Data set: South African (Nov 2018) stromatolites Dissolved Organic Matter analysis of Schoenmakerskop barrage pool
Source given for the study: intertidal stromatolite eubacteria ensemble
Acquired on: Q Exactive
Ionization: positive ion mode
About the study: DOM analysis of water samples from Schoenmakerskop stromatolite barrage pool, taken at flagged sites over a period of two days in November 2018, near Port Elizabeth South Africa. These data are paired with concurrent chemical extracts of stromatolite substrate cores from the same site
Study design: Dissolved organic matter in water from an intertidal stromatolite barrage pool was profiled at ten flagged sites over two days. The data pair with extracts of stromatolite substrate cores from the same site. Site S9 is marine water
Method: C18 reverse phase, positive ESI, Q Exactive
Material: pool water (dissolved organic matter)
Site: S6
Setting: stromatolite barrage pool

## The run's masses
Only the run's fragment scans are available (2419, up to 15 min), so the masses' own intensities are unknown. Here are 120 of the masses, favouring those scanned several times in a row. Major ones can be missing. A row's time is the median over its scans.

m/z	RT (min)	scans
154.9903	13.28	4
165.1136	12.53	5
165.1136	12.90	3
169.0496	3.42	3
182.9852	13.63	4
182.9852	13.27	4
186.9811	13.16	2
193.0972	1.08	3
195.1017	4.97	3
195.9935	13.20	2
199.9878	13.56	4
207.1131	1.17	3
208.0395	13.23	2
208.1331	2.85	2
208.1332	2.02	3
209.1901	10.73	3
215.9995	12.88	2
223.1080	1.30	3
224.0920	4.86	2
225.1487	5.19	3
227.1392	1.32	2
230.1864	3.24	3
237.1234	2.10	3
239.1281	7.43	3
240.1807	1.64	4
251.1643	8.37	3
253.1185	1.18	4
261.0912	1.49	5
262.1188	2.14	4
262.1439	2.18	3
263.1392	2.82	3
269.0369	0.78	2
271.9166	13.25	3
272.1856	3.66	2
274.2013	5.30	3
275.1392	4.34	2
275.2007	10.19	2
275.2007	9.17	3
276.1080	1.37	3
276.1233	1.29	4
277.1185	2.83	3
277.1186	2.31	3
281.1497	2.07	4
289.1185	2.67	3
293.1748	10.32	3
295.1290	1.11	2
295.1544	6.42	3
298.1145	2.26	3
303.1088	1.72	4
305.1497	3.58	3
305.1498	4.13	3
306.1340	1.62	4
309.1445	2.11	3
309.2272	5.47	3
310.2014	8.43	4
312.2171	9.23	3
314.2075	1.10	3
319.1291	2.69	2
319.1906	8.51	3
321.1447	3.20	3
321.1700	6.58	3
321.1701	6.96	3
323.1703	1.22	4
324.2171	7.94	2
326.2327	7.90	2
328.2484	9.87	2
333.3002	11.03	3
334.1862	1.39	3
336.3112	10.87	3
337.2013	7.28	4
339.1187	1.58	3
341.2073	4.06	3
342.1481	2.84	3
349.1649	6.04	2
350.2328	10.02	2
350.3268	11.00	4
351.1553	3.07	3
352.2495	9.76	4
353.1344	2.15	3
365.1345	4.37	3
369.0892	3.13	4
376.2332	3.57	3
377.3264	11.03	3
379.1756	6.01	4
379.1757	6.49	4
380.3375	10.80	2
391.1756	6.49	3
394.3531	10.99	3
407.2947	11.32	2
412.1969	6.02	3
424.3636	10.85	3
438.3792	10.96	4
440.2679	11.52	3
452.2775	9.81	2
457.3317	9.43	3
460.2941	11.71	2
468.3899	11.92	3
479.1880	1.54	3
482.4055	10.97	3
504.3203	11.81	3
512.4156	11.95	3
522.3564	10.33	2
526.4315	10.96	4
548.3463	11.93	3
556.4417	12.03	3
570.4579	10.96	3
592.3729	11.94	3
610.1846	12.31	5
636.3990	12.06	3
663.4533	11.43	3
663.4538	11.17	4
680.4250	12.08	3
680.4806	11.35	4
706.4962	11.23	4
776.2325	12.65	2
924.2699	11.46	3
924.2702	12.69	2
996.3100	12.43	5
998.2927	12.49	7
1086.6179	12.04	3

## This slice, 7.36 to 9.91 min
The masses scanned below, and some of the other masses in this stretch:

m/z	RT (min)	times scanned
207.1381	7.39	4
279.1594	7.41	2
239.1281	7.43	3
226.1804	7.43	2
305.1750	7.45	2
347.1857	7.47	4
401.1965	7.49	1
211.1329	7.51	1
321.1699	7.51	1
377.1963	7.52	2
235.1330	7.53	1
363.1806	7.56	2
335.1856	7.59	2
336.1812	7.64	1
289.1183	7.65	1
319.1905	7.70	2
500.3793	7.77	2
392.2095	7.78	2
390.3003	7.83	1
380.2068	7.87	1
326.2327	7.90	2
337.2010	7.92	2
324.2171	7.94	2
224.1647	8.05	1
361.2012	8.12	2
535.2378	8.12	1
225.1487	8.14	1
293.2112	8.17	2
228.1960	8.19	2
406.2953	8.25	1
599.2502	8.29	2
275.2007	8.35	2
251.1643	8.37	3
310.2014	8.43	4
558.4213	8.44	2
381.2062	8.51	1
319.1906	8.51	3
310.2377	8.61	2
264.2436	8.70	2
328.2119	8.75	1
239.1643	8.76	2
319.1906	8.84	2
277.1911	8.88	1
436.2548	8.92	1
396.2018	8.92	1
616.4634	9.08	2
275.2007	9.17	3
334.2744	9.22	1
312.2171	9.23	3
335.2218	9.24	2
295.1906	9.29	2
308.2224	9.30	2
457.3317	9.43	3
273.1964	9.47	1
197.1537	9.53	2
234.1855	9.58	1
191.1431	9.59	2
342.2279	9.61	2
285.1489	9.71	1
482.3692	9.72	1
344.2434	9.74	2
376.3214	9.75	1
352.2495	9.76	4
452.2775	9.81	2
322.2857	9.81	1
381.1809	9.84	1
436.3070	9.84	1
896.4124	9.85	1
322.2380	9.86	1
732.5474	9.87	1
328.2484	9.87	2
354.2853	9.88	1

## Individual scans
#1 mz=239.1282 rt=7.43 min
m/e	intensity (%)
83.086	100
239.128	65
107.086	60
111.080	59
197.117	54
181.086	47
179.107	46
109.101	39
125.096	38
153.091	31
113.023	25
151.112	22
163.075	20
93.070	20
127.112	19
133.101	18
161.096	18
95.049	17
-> Likely formula C13H18O4 ([M+H]+, ion C13H19O4+). Likely class: Benzene and substituted derivatives.
Assigned peaks:
83.086 C6H11+
93.070 C7H9+
95.049 C6H7O+
107.086 C8H11+
109.101 C8H13+
111.080 C7H11O+
113.023 C5H5O3+
125.096 C8H13O+
127.112 C8H15O+
151.112 C10H15O+ (C3H4O3 lost)
153.091 C9H13O2+ (C4H6O2 lost)
161.096 C11H13O+ (C2H6O3 lost)
163.075 C10H11O2+ (C3H8O2 lost)
179.107 C11H15O2+ (C2H4O2 lost)
181.086 C10H13O3+ (C3H6O lost)
197.117 C11H17O3+ (C2H2O lost)
239.128 C13H19O4+ precursor

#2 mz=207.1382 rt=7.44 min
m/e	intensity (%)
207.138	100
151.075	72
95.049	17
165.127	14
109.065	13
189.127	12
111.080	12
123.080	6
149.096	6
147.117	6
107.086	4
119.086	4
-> Composition C13H19O2+; not identified further.
Assigned peaks:
95.049 C6H7O+
107.086 C8H11+
109.065 C7H9O+ (C6H10O lost)
111.080 C7H11O+ (C6H8O lost)
119.086 C9H11+ (C4H8O2 lost)
147.117 C11H15+ (C2H4O2 lost)
149.096 C10H13O+ (C3H6O lost)
151.075 C9H11O2+ (C4H8 lost)
165.127 C11H17O+ (C2H2O lost)
189.127 C13H17O+ (H2O lost)
207.138 C13H19O2+ precursor

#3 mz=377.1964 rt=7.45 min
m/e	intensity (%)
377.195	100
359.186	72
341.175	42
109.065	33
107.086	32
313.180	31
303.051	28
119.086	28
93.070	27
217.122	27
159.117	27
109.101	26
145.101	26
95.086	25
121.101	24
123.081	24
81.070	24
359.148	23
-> Composition C21H29O6+; not identified further.
Assigned peaks:
81.070 C6H9+
93.070 C7H9+
95.086 C7H11+
107.086 C8H11+
109.065 C7H9O+
109.101 C8H13+
119.086 C9H11+
145.101 C11H13+
159.117 C12H15+
217.122 C14H17O2+
313.180 C20H25O3+ (CH2O2 + H2O lost)
341.175 C21H25O4+ (2 H2O lost)
359.186 C21H27O5+ (H2O lost)
377.195 C21H29O6+ precursor

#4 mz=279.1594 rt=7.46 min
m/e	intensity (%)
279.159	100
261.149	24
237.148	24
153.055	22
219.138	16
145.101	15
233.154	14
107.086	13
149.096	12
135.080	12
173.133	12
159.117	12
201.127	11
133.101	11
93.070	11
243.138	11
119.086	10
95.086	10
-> Likely formula C16H22O4 ([M+H]+, ion C16H23O4+).
Assigned peaks:
93.070 C7H9+
95.086 C7H11+
107.086 C8H11+
119.086 C9H11+
135.080 C9H11O+
145.101 C11H13+
149.096 C10H13O+
153.055 C8H9O3+
159.117 C12H15+
173.133 C13H17+
201.127 C14H17O+ (C2H6O3 lost)
219.138 C14H19O2+ (C2H4O2 lost)
233.154 C15H21O2+ (CH2O2 lost)
237.148 C14H21O3+ (C2H2O lost)
243.138 C16H19O2+ (2 H2O lost)
261.149 C16H21O3+ (H2O lost)
279.159 C16H23O4+ precursor

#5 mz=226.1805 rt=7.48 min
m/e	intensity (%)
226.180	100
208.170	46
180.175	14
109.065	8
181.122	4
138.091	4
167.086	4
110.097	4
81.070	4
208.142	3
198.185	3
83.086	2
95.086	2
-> Likely formula C13H23NO2 ([M+H]+, ion C13H24NO2+).
Assigned peaks:
81.070 C6H9+
83.086 C6H11+
95.086 C7H11+
109.065 C7H9O+
110.097 C7H12N+
138.091 C8H12NO+ (C5H12O lost)
180.175 C12H22N+ (CH2O2 lost)
181.122 C11H17O2+ (C2H7N lost)
198.185 C12H24NO+ (CO lost)
208.170 C13H22NO+ (H2O lost)
226.180 C13H24NO2+ precursor

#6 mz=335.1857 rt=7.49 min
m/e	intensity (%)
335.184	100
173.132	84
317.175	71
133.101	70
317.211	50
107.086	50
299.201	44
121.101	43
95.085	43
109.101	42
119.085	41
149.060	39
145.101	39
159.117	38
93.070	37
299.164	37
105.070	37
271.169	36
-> Composition C19H27O5+; not identified further.
Assigned peaks:
93.070 C7H9+
95.085 C7H11+
105.070 C8H9+
107.086 C8H11+
109.101 C8H13+
119.085 C9H11+
145.101 C11H13+
149.060 C9H9O2+
159.117 C12H15+
173.132 C13H17+
271.169 C18H23O2+ (CH2O2 + H2O lost)
299.164 C19H23O3+ (2 H2O lost)
317.175 C19H25O4+ (H2O lost)
335.184 C19H27O5+ precursor

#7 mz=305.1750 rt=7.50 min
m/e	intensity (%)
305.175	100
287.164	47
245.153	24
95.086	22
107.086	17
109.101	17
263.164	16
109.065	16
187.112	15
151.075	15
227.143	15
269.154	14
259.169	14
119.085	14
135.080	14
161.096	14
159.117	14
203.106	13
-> Composition C18H25O4+; not identified further.
Assigned peaks:
95.086 C7H11+
107.086 C8H11+
109.065 C7H9O+
109.101 C8H13+
119.085 C9H11+
135.080 C9H11O+
151.075 C9H11O2+
159.117 C12H15+
161.096 C11H13O+
187.112 C13H15O+
203.106 C13H15O2+
227.143 C16H19O+ (C2H6O3 lost)
245.153 C16H21O2+ (C2H4O2 lost)
259.169 C17H23O2+ (CH2O2 lost)
263.164 C16H23O3+ (C2H2O lost)
269.154 C18H21O2+ (2 H2O lost)
287.164 C18H23O3+ (H2O lost)
305.175 C18H25O4+ precursor

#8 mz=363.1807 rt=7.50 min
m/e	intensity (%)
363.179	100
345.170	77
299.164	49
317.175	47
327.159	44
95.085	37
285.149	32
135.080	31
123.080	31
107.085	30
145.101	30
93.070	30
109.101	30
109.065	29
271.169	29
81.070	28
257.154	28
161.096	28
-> Composition C20H27O6+; not identified further.
Assigned peaks:
81.070 C6H9+
93.070 C7H9+
95.085 C7H11+
107.085 C8H11+
109.065 C7H9O+
109.101 C8H13+
135.080 C9H11O+
145.101 C11H13+
161.096 C11H13O+
257.154 C17H21O2+
271.169 C18H23O2+ (C2H4O4 lost)
285.149 C18H21O3+ (C2H6O3 lost)
299.164 C19H23O3+ (CH2O2 + H2O lost)
317.175 C19H25O4+ (CH2O2 lost)
327.159 C20H23O4+ (2 H2O lost)
345.170 C20H25O5+ (H2O lost)
363.179 C20H27O6+ precursor

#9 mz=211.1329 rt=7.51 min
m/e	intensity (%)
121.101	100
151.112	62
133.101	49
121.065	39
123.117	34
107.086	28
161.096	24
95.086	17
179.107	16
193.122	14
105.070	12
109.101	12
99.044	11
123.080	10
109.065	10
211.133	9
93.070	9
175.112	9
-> Likely formula C12H18O3 ([M+H]+, ion C12H19O3+).
Assigned peaks:
93.070 C7H9+
95.086 C7H11+
99.044 C5H7O2+
105.070 C8H9+
107.086 C8H11+
109.065 C7H9O+
109.101 C8H13+
121.065 C8H9O+ (C4H10O2 lost)
123.117 C9H15+ (C3H4O3 lost)
151.112 C10H15O+ (C2H4O2 lost)
161.096 C11H13O+
175.112 C12H15O+ (2 H2O lost)
179.107 C11H15O2+ (CH4O lost)
193.122 C12H17O2+ (H2O lost)
211.133 C12H19O3+ precursor

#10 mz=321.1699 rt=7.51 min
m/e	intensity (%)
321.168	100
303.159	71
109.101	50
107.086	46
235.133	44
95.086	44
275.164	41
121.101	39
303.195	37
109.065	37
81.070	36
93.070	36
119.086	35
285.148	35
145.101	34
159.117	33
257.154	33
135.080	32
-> Composition C18H25O5+; not identified further.
Assigned peaks:
81.070 C6H9+
93.070 C7H9+
95.086 C7H11+
107.086 C8H11+
109.065 C7H9O+
109.101 C8H13+
119.086 C9H11+
135.080 C9H11O+
145.101 C11H13+
159.117 C12H15+
235.133 C14H19O3+ (C4H6O2 lost)
257.154 C17H21O2+ (CH2O2 + H2O lost)
275.164 C17H23O3+ (CH2O2 lost)
285.148 C18H21O3+ (2 H2O lost)
303.159 C18H23O4+ (H2O lost)
321.168 C18H25O5+ precursor

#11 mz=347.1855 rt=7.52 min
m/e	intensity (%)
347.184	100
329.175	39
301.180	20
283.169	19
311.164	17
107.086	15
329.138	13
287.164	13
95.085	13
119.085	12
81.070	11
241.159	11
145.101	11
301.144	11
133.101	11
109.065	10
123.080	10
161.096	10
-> Composition C20H27O5+; not identified further.
Assigned peaks:
81.070 C6H9+
95.085 C7H11+
107.086 C8H11+
109.065 C7H9O+
119.085 C9H11+
145.101 C11H13+
161.096 C11H13O+
241.159 C17H21O+
283.169 C19H23O2+ (CH2O2 + H2O lost)
287.164 C18H23O3+ (C2H4O2 lost)
301.144 C18H21O4+ (C2H6O lost)
301.180 C19H25O3+ (CH2O2 lost)
311.164 C20H23O3+ (2 H2O lost)
329.175 C20H25O4+ (H2O lost)
347.184 C20H27O5+ precursor

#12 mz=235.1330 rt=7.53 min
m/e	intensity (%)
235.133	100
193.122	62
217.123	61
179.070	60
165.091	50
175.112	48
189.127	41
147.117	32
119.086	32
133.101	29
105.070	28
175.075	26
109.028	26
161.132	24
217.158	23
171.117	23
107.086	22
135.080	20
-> Composition C14H19O3+; not identified further.
Assigned peaks:
105.070 C8H9+
107.086 C8H11+
109.028 C6H5O2+
119.086 C9H11+
135.080 C9H11O+
147.117 C11H15+ (C3H4O3 lost)
161.132 C12H17+ (C2H2O3 lost)
165.091 C10H13O2+ (C4H6O lost)
171.117 C13H15+ (CH2O2 + H2O lost)
175.075 C11H11O2+ (C3H8O lost)
175.112 C12H15O+ (C2H4O2 lost)
179.070 C10H11O3+ (C4H8 lost)
189.127 C13H17O+ (CH2O2 lost)
193.122 C12H17O2+ (C2H2O lost)
217.123 C14H17O2+ (H2O lost)
235.133 C14H19O3+ precursor

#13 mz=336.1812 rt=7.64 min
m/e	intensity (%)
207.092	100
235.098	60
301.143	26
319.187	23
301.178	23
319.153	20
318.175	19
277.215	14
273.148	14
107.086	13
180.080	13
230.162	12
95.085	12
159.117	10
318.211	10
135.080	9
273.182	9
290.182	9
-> Tentatively N-[[4-[2-(2H-tetrazol-5-yl)phenyl]phenyl]methyl]pentanamide, CCCCC(=O)NCc1ccc(-c2ccccc2-c2nn[nH]n2)cc1 (C19H21N5O, [M+H]+). A better scan would help confirm this.
Chance of each structure for C19H21N5O [M+H]+:
N-[[4-[2-(2H-tetrazol-5-yl)phenyl]phenyl]methyl]pentanamide, CCCCC(=O)NCc1ccc(-c2ccccc2-c2nn[nH]n2)cc1, p=61%
none of these, p=39%
Assigned peaks:
95.085 C7H11+
107.086 C8H11+
135.080 C9H11O+
159.117 C12H15+
180.080 C13H10N+
207.092 C14H11N2+
235.098 C14H11N4+

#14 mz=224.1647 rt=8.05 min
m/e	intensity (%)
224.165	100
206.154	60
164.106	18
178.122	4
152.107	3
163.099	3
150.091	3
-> Likely formula C13H21NO2 ([M+H]+, ion C13H22NO2+).
Assigned peaks:
150.091 C9H12NO+ (C4H10O lost)
152.107 C9H14NO+ (C4H8O lost)
164.106 C10H14NO+ (C3H8O lost)
178.122 C11H16NO+ (C2H6O lost)
206.154 C13H20NO+ (H2O lost)
224.165 C13H22NO2+ precursor

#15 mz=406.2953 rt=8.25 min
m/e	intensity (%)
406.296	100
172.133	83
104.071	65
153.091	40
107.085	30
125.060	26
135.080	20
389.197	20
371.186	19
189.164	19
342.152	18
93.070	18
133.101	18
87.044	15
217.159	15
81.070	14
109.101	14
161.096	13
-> Likely formula C24H39NO4 ([M+H]+, ion C24H40NO4+). Likely class: Prenol lipids.
Assigned peaks:
81.070 C6H9+
87.044 C4H7O2+
93.070 C7H9+
104.071 C4H10NO2+
107.085 C8H11+
109.101 C8H13+
125.060 C7H9O2+
135.080 C9H11O+
153.091 C9H13O2+
161.096 C11H13O+
172.133 C9H18NO2+
189.164 C14H21+
217.159 C15H21O+
406.296 C24H40NO4+ precursor

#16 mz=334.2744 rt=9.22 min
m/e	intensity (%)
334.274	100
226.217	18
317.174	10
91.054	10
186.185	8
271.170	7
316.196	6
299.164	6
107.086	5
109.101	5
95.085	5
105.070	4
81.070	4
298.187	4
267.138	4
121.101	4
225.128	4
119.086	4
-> Composition C21H36NO2+; not identified further.
Assigned peaks:
81.070 C6H9+
91.054 C7H7+
95.085 C7H11+
105.070 C8H9+
107.086 C8H11+
109.101 C8H13+
119.086 C9H11+
186.185 C11H24NO+
226.217 C14H28NO+
334.274 C21H36NO2+ precursor

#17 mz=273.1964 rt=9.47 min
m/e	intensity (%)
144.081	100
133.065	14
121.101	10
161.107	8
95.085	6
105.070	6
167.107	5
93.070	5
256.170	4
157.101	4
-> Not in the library, but it fragments like tryptamine-C11:0 (CCCCCCCCCCC(=O)NCCc1c[nH]c2ccccc12) offset by -56.0626 = -C4H8. So [M+H]+ of C17H24N2O. The scaffold is a hypothesis.
Assigned peaks:
93.070 C7H9+
95.085 C7H11+
105.070 C8H9+
144.081 C10H10N+
157.101 C12H13+
161.107 C10H13N2+
256.170 C17H22NO+ (NH3 lost)

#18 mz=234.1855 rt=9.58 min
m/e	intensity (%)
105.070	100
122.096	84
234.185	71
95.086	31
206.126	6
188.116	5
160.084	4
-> Likely formula C15H23NO ([M+H]+, ion C15H24NO+). Likely class: Fatty Acyls.
Assigned peaks:
95.086 C7H11+
105.070 C8H9+
122.096 C8H12N+
234.185 C15H24NO+ precursor

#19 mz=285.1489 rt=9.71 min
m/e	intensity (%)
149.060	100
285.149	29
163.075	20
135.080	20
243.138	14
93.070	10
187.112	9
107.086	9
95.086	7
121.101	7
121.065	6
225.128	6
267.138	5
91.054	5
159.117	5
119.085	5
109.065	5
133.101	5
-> Composition C18H21O3+; not identified further. May be an in-source fragment.
Assigned peaks:
91.054 C7H7+
93.070 C7H9+
95.086 C7H11+
107.086 C8H11+
109.065 C7H9O+
119.085 C9H11+
121.065 C8H9O+
135.080 C9H11O+
149.060 C9H9O2+
159.117 C12H15+
163.075 C10H11O2+
187.112 C13H15O+ (C5H6O2 lost)
225.128 C16H17O+ (C2H4O2 lost)
243.138 C16H19O2+ (C2H2O lost)
267.138 C18H19O2+ (H2O lost)
285.149 C18H21O3+ precursor

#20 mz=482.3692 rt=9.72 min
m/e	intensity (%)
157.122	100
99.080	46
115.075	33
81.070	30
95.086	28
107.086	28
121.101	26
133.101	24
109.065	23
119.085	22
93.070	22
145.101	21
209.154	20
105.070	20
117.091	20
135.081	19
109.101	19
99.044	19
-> Likely formula C24H48O8 ([M+NH4]+, ion C24H52NO8+).
Assigned peaks:
81.070 C6H9+
93.070 C7H9+
95.086 C7H11+
99.044 C5H7O2+
99.080 C6H11O+
105.070 C8H9+
107.086 C8H11+
109.065 C7H9O+
109.101 C8H13+
115.075 C6H11O2+
117.091 C6H13O2+
119.085 C9H11+
135.081 C9H11O+
145.101 C11H13+
157.122 C9H17O2+
209.154 C13H21O2+

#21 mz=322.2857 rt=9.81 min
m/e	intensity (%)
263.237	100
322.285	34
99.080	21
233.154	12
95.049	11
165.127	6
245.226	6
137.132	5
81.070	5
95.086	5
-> Composition C19H36N3O+; not identified further. A better scan would help confirm this.
Assigned peaks:
81.070 C6H9+
95.049 C6H7O+
95.086 C7H11+
99.080 C6H11O+
137.132 C10H17+
165.127 C11H17O+
245.226 C18H29+ (CH7N3O lost)
263.237 C18H31O+ (CH5N3 lost)
322.285 C19H36N3O+ precursor

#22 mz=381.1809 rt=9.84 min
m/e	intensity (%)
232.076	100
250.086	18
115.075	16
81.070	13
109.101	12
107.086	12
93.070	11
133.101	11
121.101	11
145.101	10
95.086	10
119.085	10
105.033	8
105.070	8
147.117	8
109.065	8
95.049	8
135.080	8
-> [M+NH4]+ of C22H21NO4; a weak lead is CCC(COC(=O)C(C#N)=C(c1ccccc1)c1ccccc1)CC(=O)O or something close to it. Likely class: Benzene and substituted derivatives.
Chance of each structure for C22H21NO4 [M+NH4]+:
CCC(COC(=O)C(C#N)=C(c1ccccc1)c1ccccc1)CC(=O)O, p=13%
4-acetyloxybutyl 2-cyano-3,3-diphenylprop-2-enoate, CC(=O)OCCCCOC(=O)C(C#N)=C(c1ccccc1)c1ccccc1, p=6%
none of these, p=81%
Assigned peaks:
81.070 C6H9+
93.070 C7H9+
95.049 C6H7O+
95.086 C7H11+
105.033 C7H5O+
105.070 C8H9+
107.086 C8H11+
109.065 C7H9O+
109.101 C8H13+
115.075 C6H11O2+
119.085 C9H11+
135.080 C9H11O+
145.101 C11H13+
147.117 C11H15+
232.076 C16H10NO+
250.086 C16H12NO2+

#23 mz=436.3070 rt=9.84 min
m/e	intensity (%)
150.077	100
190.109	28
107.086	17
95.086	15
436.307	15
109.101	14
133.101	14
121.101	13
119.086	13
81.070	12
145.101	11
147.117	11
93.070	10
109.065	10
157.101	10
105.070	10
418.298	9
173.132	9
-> Likely formula C26H38N5O ([M]+, ion C26H38N5O+).
Assigned peaks:
81.070 C6H9+
93.070 C7H9+
95.086 C7H11+
105.070 C8H9+
107.086 C8H11+
109.065 C7H9O+
109.101 C8H13+
119.086 C9H11+
145.101 C11H13+
147.117 C11H15+
150.077 C6H8N5+
157.101 C12H13+
173.132 C13H17+
190.109 C9H12N5+
436.307 C26H38N5O+ precursor

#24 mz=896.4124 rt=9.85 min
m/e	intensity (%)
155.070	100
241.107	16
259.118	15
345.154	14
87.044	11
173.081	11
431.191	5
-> Likely CC(O)CC(=O)OC(C)CC(=O)OC(C)CC(=O)OC(C)CC(=O)OC(C)CC(=O)OC(C)CC(=O)OC(C)CC(=O)OC(C)CC(=O)OC(C)CC(=O)OC(C)CC(=O)O (C40H62O21, [M+NH4]+). Likely class: Carboxylic acids and derivatives.
Chance of each structure for C40H62O21 [M+NH4]+:
CC(O)CC(=O)OC(C)CC(=O)OC(C)CC(=O)OC(C)CC(=O)OC(C)CC(=O)OC(C)CC(=O)OC(C)CC(=O)OC(C)CC(=O)OC(C)CC(=O)OC(C)CC(=O)O, p=71%
none of these, p=29%
Assigned peaks:
87.044 C4H7O2+
155.070 C8H11O3+
173.081 C8H13O4+
241.107 C12H17O5+
259.118 C12H19O6+
345.154 C16H25O8+
431.191 C20H31O10+

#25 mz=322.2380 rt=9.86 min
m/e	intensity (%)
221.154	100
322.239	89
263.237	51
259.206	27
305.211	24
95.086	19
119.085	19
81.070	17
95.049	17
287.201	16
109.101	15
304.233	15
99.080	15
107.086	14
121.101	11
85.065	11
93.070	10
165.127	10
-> Composition C19H32NO3+; not identified further.
Assigned peaks:
81.070 C6H9+
85.065 C5H9O+
93.070 C7H9+
95.049 C6H7O+
95.086 C7H11+
99.080 C6H11O+
107.086 C8H11+
109.101 C8H13+
119.085 C9H11+
165.127 C11H17O+
221.154 C14H21O2+
259.206 C18H27O+ (CH5NO2 lost)
263.237 C18H31O+ (CHNO2 lost)
287.201 C19H27O2+ (H2O + NH3 lost)
305.211 C19H29O3+ (NH3 lost)
322.239 C19H32NO3+ precursor

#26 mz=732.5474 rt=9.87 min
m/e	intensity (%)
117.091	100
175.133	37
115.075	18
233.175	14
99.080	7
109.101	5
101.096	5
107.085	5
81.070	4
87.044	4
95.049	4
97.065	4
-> Tentatively PPG (12), CC(O)COC(C)COC(C)COC(C)COC(C)COC(C)COC(C)COC(C)COC(C)COC(C)COC(C)COC(C)CO (C36H74O13, [M+NH4]+). Likely class: Organooxygen compounds.
Chance of each structure for C36H74O13 [M+NH4]+:
PPG (12), CC(O)COC(C)COC(C)COC(C)COC(C)COC(C)COC(C)COC(C)COC(C)COC(C)COC(C)COC(C)CO, p=67%
OCCCOCCCOCCCOCCCOCCCOCCCOCCCOCCCOCCCOCCCOCCCOCCCO, p=5%
none of these, p=28%
Assigned peaks:
81.070 C6H9+
87.044 C4H7O2+
95.049 C6H7O+
97.065 C6H9O+
99.080 C6H11O+
101.096 C6H13O+
107.085 C8H11+
109.101 C8H13+
115.075 C6H11O2+
117.091 C6H13O2+
175.133 C9H19O3+
233.175 C12H25O4+

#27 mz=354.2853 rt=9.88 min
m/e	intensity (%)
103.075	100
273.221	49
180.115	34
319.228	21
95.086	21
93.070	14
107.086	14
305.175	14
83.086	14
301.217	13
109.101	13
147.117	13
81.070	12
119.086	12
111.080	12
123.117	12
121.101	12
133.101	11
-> Ion formula probably C17H40NO6+. This spectrum alone may not be enough to confirm it.
Chance of each structure for C17H36O6 [M+NH4]+:
CCOCC(C)OCC(C)OCC(C)OCC(C)OCC(C)O, p=11%
CCOC(C)COC(C)COC(C)COC(C)COC(C)CO, p=3%
none of these, p=86%
Assigned peaks:
81.070 C6H9+
83.086 C6H11+
93.070 C7H9+
95.086 C7H11+
103.075 C5H11O2+
107.086 C8H11+
109.101 C8H13+
111.080 C7H11O+
119.086 C9H11+
123.117 C9H15+
147.117 C11H15+
180.115 C11H16O2+•

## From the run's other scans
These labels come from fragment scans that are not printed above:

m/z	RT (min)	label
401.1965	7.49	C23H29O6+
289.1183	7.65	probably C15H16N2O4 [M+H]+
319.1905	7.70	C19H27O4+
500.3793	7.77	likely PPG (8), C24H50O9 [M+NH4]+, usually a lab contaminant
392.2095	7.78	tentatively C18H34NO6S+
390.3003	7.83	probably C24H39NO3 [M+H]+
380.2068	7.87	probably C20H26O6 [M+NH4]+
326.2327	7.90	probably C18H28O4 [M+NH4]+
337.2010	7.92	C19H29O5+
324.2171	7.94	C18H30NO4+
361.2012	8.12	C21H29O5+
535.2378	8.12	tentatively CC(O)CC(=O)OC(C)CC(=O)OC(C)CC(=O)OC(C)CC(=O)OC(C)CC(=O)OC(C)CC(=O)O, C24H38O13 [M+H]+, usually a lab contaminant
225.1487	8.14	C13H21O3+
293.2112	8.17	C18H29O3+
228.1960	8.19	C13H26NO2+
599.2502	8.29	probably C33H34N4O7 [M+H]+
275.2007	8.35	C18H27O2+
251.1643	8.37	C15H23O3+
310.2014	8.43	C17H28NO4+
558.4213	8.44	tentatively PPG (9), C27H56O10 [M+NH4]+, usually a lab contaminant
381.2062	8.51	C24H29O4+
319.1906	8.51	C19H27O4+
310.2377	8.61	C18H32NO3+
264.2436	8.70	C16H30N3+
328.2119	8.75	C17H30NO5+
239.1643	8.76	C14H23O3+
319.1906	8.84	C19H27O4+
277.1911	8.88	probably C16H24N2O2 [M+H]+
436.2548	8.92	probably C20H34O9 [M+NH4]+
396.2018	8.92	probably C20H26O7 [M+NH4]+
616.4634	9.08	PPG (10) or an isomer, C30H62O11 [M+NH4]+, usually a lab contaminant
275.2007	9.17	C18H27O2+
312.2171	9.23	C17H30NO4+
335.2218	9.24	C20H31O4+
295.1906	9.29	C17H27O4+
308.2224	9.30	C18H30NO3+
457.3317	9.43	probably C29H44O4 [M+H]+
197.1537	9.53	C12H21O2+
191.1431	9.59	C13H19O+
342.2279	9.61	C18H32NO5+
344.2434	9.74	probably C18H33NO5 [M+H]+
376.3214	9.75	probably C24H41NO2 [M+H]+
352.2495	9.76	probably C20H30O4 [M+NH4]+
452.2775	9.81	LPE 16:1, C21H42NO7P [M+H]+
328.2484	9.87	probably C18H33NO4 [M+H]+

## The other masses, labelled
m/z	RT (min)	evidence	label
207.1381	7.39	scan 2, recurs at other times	C13H19O2+ (perhaps background, or a peak's tail)
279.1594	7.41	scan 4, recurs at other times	probably C16H22O4 [M+H]+ (perhaps background, or a peak's tail)
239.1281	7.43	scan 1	probably C13H18O4 [M+H]+
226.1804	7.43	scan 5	probably C13H23NO2 [M+H]+
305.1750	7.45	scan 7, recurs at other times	C18H25O4+ (perhaps background, or a peak's tail)
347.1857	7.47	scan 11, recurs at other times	C20H27O5+ (perhaps background, or a peak's tail)
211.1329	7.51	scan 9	probably C12H18O3 [M+H]+
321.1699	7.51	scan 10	C18H25O5+
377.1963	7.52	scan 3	C21H29O6+
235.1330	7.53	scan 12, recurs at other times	C14H19O3+ (perhaps background, or a peak's tail)
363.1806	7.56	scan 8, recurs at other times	C20H27O6+ (perhaps background, or a peak's tail)
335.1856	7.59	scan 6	C19H27O5+
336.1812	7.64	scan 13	tentatively N-[[4-[2-(2H-tetrazol-5-yl)phenyl]phenyl]methyl]pentanamide, C19H21N5O [M+H]+
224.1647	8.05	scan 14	probably C13H21NO2 [M+H]+
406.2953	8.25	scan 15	probably C24H39NO4 [M+H]+
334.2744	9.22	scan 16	C21H36NO2+
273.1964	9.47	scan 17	probably C17H24N2O [M+H]+
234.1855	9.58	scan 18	probably C15H23NO [M+H]+
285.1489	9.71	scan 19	C18H21O3+
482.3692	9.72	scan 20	probably C24H48O8 [M+NH4]+
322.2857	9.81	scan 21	probably C19H36N3O+
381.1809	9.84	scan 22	tentatively CCC(COC(=O)C(C#N)=C(c1ccccc1)c1ccccc1)CC(=O)O or an isomer, C22H21NO4 [M+NH4]+, usually a lab contaminant
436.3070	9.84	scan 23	probably C26H38N5O [M]+
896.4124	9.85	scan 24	likely CC(O)CC(=O)OC(C)CC(=O)OC(C)CC(=O)OC(C)CC(=O)OC(C)CC(=O)OC(C)CC(=O)OC(C)CC(=O)OC(C)CC(=O)OC(C)CC(=O)OC(C)CC(=O)O, C40H62O21 [M+NH4]+
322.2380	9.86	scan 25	C19H32NO3+
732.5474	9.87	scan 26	tentatively PPG (12), C36H74O13 [M+NH4]+, usually a lab contaminant
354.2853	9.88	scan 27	tentatively C17H40NO6+